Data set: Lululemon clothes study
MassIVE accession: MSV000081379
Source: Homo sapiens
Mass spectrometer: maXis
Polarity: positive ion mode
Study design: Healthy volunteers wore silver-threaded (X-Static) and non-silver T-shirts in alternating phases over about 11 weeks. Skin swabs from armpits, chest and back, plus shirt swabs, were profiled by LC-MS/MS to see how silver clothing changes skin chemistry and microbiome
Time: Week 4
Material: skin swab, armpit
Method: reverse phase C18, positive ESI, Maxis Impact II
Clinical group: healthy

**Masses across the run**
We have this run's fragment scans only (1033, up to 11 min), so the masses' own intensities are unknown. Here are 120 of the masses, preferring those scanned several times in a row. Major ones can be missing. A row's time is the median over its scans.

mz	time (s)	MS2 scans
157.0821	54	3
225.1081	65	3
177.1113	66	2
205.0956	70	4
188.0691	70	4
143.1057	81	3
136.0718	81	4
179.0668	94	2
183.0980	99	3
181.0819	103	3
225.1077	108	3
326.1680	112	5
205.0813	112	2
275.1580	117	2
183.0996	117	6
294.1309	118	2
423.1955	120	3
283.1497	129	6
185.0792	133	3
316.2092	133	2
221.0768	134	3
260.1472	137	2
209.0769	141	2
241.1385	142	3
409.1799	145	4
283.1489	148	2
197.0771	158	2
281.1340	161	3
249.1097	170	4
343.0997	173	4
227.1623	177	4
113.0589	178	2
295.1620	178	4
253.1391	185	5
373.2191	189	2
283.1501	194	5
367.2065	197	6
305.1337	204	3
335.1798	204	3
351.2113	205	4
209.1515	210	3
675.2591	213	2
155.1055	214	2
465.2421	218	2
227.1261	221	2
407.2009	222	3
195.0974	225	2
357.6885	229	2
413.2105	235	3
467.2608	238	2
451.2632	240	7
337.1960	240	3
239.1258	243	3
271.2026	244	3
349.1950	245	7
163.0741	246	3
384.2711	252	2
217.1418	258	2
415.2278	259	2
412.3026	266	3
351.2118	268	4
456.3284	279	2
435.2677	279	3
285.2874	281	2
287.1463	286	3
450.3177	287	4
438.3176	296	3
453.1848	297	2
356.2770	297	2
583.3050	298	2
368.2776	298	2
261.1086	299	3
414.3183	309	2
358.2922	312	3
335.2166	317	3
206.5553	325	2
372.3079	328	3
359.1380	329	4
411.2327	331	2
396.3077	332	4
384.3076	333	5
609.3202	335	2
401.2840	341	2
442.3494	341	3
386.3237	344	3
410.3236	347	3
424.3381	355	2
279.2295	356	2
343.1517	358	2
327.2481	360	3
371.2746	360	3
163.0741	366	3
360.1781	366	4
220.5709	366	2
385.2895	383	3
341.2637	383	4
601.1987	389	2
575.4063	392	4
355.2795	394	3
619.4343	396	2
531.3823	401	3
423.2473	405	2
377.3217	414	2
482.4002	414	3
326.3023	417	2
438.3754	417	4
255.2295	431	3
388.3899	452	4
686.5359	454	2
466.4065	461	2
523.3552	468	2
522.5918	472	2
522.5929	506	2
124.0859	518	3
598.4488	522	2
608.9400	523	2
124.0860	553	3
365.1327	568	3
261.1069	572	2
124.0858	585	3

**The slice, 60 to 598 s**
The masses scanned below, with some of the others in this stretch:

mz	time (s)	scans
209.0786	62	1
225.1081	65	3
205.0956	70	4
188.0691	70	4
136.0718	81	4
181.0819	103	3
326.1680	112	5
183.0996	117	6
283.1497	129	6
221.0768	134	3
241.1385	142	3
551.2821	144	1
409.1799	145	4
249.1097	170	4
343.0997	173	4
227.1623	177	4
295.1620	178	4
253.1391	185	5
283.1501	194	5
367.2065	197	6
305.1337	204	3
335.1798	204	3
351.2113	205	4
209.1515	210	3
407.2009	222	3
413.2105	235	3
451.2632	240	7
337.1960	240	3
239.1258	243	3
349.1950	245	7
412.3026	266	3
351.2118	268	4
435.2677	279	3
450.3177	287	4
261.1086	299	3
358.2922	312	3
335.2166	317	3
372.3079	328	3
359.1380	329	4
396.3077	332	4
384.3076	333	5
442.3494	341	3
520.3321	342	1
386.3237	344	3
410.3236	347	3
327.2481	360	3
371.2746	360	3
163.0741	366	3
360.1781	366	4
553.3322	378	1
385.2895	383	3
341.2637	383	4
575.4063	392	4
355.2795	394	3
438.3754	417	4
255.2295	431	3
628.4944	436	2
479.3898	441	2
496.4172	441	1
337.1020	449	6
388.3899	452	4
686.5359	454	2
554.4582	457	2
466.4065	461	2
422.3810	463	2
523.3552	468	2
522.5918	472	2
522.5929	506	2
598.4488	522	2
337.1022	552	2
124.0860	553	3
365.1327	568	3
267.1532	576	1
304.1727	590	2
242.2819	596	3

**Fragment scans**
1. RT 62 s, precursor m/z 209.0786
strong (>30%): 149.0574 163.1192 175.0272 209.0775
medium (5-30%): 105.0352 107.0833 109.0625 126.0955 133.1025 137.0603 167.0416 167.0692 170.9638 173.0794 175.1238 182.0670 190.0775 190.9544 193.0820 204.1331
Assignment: Losses from the precursor: HCN to 182.0670, C2H2O to 167.0692, C2H4O2 to 149.0574. No formula scored well. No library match.

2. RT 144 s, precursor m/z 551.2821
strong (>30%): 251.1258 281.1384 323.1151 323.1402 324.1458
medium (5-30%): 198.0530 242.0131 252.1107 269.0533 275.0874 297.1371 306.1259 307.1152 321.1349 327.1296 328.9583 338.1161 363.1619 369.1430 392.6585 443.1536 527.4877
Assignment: Tentative composition C24H43N2O12+. This ion alone may not settle the call. Confidence 0.64.
Peak formulas, by exact mass:
  m/z 369.1430 C14H25O11+
  m/z 327.1296 C12H23O10+
  m/z 307.1152 C11H19N2O8+
  m/z 297.1371 C21H17N2+
  m/z 281.1384 C15H21O5+
  m/z 242.0131 C5H8NO10+

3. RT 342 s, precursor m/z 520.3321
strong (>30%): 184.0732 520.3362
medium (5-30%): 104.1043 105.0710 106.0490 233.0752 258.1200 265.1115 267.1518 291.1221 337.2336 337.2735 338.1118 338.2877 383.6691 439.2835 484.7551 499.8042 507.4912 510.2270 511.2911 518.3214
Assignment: Low-mass fragments fit 106.0490 C3H8NO3+. No formula scored well. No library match.

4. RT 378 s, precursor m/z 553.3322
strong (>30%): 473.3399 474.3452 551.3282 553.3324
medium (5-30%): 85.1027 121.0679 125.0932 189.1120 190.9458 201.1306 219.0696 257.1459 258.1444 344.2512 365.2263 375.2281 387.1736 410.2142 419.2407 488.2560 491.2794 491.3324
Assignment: Low-mass fragments fit 85.1027 C6H13+. No formula scored well. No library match.

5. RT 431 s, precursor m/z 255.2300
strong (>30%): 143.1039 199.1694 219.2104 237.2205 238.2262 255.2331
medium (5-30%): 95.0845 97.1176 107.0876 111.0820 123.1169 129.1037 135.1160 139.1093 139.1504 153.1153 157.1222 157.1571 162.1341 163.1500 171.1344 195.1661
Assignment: Losses from the precursor: H2O to 237.2205, 2 H2O to 219.2104, C4H8 to 199.1694. No formula scored well. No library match.

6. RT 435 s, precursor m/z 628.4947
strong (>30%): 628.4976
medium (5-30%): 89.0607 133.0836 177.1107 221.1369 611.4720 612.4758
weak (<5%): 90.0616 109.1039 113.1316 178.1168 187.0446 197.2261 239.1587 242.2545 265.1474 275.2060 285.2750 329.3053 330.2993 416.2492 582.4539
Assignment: Tentative composition C32H70NO10+. A better scan would help confirm this.

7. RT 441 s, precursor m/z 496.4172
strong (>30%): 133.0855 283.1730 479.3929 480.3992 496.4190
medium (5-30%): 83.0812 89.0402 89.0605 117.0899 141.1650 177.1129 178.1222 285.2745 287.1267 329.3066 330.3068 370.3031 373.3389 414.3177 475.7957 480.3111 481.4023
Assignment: Tentatively 3,6,9,12,15,18-Hexaoxadotriacontan-1-ol, CCCCCCCCCCCCCCOCCOCCOCCOCCOCCOCCO or a related isomer (C26H54O7, [M+NH4]+). Confidence 0.62. Likely class: Organooxygen compounds.
Peak formulas, by exact mass:
  m/z 496.4190 C26H58NO7+ (precursor)
  m/z 479.3929 C26H55O7+ (loss of NH3)
  m/z 283.1730 C12H27O7+
  m/z 178.1222 C11H16NO+
  m/z 141.1650 C10H21+
  m/z 117.0899 C6H13O2+
  m/z 89.0402 C7H5+

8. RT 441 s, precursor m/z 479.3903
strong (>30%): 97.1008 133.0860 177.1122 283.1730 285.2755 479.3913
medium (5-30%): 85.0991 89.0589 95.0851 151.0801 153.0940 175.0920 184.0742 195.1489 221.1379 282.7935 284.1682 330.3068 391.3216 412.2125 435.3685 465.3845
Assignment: Elutes with scan 7, and the two masses fit one molecule, C26H54O7, as [M+NH4]+ there and [M+H]+ here. That would make the ion C26H55O7+.

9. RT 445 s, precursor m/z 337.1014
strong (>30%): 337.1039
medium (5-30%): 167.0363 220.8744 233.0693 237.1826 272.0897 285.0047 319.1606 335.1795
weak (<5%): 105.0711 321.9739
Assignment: Tentative composition C18H18NaO5+. This ion alone may not settle the call.

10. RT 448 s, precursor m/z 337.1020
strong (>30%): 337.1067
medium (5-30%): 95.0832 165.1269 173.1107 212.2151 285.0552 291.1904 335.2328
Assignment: Tentative composition C18H18NaO5+. This ion alone may not settle the call.

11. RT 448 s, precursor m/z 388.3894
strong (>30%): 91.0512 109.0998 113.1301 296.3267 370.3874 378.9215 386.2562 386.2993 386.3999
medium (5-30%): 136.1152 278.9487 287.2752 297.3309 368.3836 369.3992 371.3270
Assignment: Tentative composition C27H50N+. A better scan would help confirm this.

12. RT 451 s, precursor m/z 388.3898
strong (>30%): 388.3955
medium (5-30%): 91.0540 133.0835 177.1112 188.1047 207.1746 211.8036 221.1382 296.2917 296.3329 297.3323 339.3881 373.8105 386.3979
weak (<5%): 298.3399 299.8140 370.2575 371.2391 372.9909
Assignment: Tentatively N-Benzyldimethylstearyl ammonium, CCCCCCCCCCCCCCCCCC[N+](C)(C)Cc1ccccc1 or a related isomer (C27H50N, [M]+).

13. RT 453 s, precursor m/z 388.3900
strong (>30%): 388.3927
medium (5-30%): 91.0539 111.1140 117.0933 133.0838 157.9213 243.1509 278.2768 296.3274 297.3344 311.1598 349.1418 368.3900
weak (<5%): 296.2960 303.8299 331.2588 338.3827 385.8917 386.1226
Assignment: Tentative composition C27H50N+. A better scan would help confirm this.

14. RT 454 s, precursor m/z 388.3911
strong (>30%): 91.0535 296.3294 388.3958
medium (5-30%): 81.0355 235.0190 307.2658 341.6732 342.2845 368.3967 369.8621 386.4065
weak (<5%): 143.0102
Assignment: Tentatively N-Benzyldimethylstearyl ammonium, CCCCCCCCCCCCCCCCCC[N+](C)(C)Cc1ccccc1 or a related isomer (C27H50N, [M]+).

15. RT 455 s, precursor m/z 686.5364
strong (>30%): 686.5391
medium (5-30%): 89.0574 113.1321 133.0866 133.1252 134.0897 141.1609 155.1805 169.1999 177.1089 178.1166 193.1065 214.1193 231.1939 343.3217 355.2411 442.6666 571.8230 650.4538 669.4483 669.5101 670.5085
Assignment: Tentative composition C35H76NO11+. A better scan would help confirm this.

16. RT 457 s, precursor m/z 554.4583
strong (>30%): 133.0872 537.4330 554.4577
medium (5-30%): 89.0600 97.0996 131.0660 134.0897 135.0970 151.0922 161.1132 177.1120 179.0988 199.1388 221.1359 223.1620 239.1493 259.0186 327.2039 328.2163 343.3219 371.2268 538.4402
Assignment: The ion is C29H64NO8+. A better scan would help confirm this.

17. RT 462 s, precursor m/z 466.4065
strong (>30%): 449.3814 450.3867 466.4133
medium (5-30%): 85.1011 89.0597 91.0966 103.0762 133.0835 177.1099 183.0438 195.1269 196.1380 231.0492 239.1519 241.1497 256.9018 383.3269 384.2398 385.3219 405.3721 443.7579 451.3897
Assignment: Tentative composition C25H56NO6+. This ion alone may not settle the call.

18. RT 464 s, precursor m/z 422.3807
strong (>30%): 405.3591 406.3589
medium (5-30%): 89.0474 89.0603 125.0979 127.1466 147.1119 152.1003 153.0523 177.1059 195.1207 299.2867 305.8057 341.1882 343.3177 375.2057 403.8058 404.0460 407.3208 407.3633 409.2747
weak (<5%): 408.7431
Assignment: Tentative composition C23H52NO5+. A better scan would help confirm this. Confidence 0.73.
Ranked candidates for C23H48O5 [M+NH4]+:
  2-[2-[2-(2-pentadecoxyethoxy)ethoxy]ethoxy]ethanol, CCCCCCCCCCCCCCCOCCOCCOCCOCCO 0.29
  something else 0.71
Peak formulas, by exact mass:
  m/z 405.3591 C23H49O5+ (loss of NH3)
  m/z 343.3177 C21H43O3+
  m/z 195.1207 C8H19O5+
  m/z 127.1466 C9H19+
  m/z 125.0979 C8H13O+

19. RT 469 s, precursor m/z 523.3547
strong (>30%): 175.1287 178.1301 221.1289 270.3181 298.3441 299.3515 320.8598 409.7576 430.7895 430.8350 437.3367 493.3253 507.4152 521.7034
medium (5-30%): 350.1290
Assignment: Tentative composition C28H52NaO7+. This ion alone may not settle the call.

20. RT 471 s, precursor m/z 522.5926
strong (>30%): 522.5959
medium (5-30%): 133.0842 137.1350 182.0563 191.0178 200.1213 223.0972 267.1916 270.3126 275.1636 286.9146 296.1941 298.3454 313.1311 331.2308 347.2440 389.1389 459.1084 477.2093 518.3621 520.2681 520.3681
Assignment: Tentative composition C36H76N+. A better scan would help confirm this. Some main peaks are unassigned, so the spectrum may be mixed.

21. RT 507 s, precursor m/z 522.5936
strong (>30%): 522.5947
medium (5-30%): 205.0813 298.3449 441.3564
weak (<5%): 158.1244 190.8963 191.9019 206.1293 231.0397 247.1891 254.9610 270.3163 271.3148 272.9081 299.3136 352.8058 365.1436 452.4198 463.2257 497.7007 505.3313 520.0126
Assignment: Tentative composition C36H76N+. A better scan would help confirm this.

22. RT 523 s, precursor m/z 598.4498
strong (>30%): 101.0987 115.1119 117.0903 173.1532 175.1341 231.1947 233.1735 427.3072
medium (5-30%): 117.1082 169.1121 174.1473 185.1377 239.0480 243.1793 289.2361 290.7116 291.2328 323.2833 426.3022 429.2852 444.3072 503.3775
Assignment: Tentative composition C30H64NO10+. A better scan would help confirm this. Confidence 0.73.
Peak formulas, by exact mass:
  m/z 426.3022 C20H44NO8+
  m/z 291.2328 C19H31O2+
  m/z 289.2361 C16H33O4+
  m/z 233.1735 C12H25O4+
  m/z 231.1947 C13H27O3+
  m/z 175.1341 C9H19O3+
  m/z 174.1473 C9H20NO2+
  m/z 173.1532 C10H21O2+
  m/z 117.0903 C6H13O2+
  m/z 115.1119 C7H15O+

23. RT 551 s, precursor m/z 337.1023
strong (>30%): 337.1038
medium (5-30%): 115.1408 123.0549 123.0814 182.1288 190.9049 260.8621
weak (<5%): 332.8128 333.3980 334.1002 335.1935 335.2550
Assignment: Tentative composition C18H18NaO5+. This ion alone may not settle the call.

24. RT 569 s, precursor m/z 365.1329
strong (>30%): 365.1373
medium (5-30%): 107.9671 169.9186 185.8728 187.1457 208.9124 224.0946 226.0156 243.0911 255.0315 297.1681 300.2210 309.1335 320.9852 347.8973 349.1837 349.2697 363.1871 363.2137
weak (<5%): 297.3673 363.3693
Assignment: Tentative composition C20H22NaO5+. This ion alone may not settle the call.

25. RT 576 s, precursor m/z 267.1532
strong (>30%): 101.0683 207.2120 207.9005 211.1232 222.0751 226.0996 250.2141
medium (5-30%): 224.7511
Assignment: Tentative composition C13H24NaO4+. A better scan would help confirm this.

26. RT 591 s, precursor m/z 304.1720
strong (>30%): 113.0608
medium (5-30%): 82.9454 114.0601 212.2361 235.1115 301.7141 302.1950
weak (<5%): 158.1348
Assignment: Tentative composition C14H26NO6+. A better scan would help confirm this.

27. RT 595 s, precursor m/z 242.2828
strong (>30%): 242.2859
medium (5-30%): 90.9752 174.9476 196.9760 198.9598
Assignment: Tentative composition C16H36N+.

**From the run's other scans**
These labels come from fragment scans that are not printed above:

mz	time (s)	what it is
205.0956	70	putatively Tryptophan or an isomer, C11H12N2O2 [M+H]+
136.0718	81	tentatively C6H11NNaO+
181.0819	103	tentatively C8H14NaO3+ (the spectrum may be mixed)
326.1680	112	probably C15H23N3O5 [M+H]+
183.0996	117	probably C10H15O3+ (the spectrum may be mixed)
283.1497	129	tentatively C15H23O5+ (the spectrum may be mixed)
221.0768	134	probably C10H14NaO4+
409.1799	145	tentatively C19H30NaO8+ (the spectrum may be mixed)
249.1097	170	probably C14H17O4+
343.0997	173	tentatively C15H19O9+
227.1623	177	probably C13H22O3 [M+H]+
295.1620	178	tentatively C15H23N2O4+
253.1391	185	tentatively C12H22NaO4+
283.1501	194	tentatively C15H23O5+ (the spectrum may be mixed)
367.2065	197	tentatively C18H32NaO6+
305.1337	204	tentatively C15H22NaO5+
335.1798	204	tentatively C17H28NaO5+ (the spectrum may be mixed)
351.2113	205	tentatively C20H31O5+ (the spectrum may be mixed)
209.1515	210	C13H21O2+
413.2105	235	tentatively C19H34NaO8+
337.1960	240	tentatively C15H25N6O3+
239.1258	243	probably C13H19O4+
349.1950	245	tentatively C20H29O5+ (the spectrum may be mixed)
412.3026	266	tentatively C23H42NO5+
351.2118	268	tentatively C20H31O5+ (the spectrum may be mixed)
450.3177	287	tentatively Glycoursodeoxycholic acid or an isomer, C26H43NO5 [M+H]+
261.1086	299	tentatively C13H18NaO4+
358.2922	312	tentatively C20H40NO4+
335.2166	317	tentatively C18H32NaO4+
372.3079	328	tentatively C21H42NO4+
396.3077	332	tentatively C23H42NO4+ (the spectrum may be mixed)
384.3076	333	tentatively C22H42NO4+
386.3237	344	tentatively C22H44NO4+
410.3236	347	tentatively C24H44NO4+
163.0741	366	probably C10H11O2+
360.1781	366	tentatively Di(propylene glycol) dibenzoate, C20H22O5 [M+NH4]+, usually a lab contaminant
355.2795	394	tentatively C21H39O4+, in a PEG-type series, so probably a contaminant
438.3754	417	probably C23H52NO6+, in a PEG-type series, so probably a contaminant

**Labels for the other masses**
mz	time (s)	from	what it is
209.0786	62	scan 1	unknown
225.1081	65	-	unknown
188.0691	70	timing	probably [M+H-NH3]+ of the molecule that gives 205.0956 (putatively Tryptophan or an isomer)
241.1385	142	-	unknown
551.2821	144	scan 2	tentatively C24H43N2O12+
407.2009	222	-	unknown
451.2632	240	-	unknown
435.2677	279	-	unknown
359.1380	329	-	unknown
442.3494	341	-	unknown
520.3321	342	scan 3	unknown
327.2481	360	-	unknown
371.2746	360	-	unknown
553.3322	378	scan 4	unknown
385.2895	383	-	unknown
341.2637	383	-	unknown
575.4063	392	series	probably a PEG-type polymer or detergent, one of a series with steps of C2H4O
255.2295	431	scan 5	unknown
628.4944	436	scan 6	tentatively C32H70NO10+
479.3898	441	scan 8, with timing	probably [M+H]+ of the molecule that gives 496.4172 (tentatively 3,6,9,12,15,18-Hexaoxadotriacontan-1-ol or an isomer), usually a lab contaminant
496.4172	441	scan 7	tentatively 3,6,9,12,15,18-Hexaoxadotriacontan-1-ol or an isomer, C26H54O7 [M+NH4]+, usually a lab contaminant
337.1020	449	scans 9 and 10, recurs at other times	tentatively C18H18NaO5+ (perhaps background, or a peak's tail)
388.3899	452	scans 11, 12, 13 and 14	tentatively N-Benzyldimethylstearyl ammonium or an isomer, C27H50N [M]+, usually a lab contaminant
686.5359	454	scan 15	tentatively C35H76NO11+
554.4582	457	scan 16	probably C29H64NO8+
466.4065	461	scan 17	tentatively C25H56NO6+
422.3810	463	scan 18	tentatively C23H52NO5+
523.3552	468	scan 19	tentatively C28H52NaO7+
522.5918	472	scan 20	tentatively C36H76N+ (the spectrum may be mixed)
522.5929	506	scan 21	tentatively C36H76N+
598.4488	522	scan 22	tentatively C30H64NO10+
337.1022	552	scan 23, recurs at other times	tentatively C18H18NaO5+ (perhaps background, or a peak's tail)
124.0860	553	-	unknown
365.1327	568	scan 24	tentatively C20H22NaO5+
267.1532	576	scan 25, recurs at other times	tentatively C13H24NaO4+ (perhaps background, or a peak's tail)
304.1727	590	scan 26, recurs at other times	tentatively C14H26NO6+ (perhaps background, or a peak's tail)
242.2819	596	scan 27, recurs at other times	tentatively C16H36N+ (perhaps background, or a peak's tail)

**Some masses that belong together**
- At 70 s, 2 masses probably come from one molecule, putatively Tryptophan or an isomer (C11H12N2O2): 205.0956 [M+H]+ and 188.0691 [M+H-NH3]+.
- At 441 s, 2 masses probably come from one molecule, tentatively 3,6,9,12,15,18-Hexaoxadotriacontan-1-ol or an isomer (C26H54O7), usually a lab contaminant: 496.4172 [M+NH4]+ and 479.3898 [M+H]+.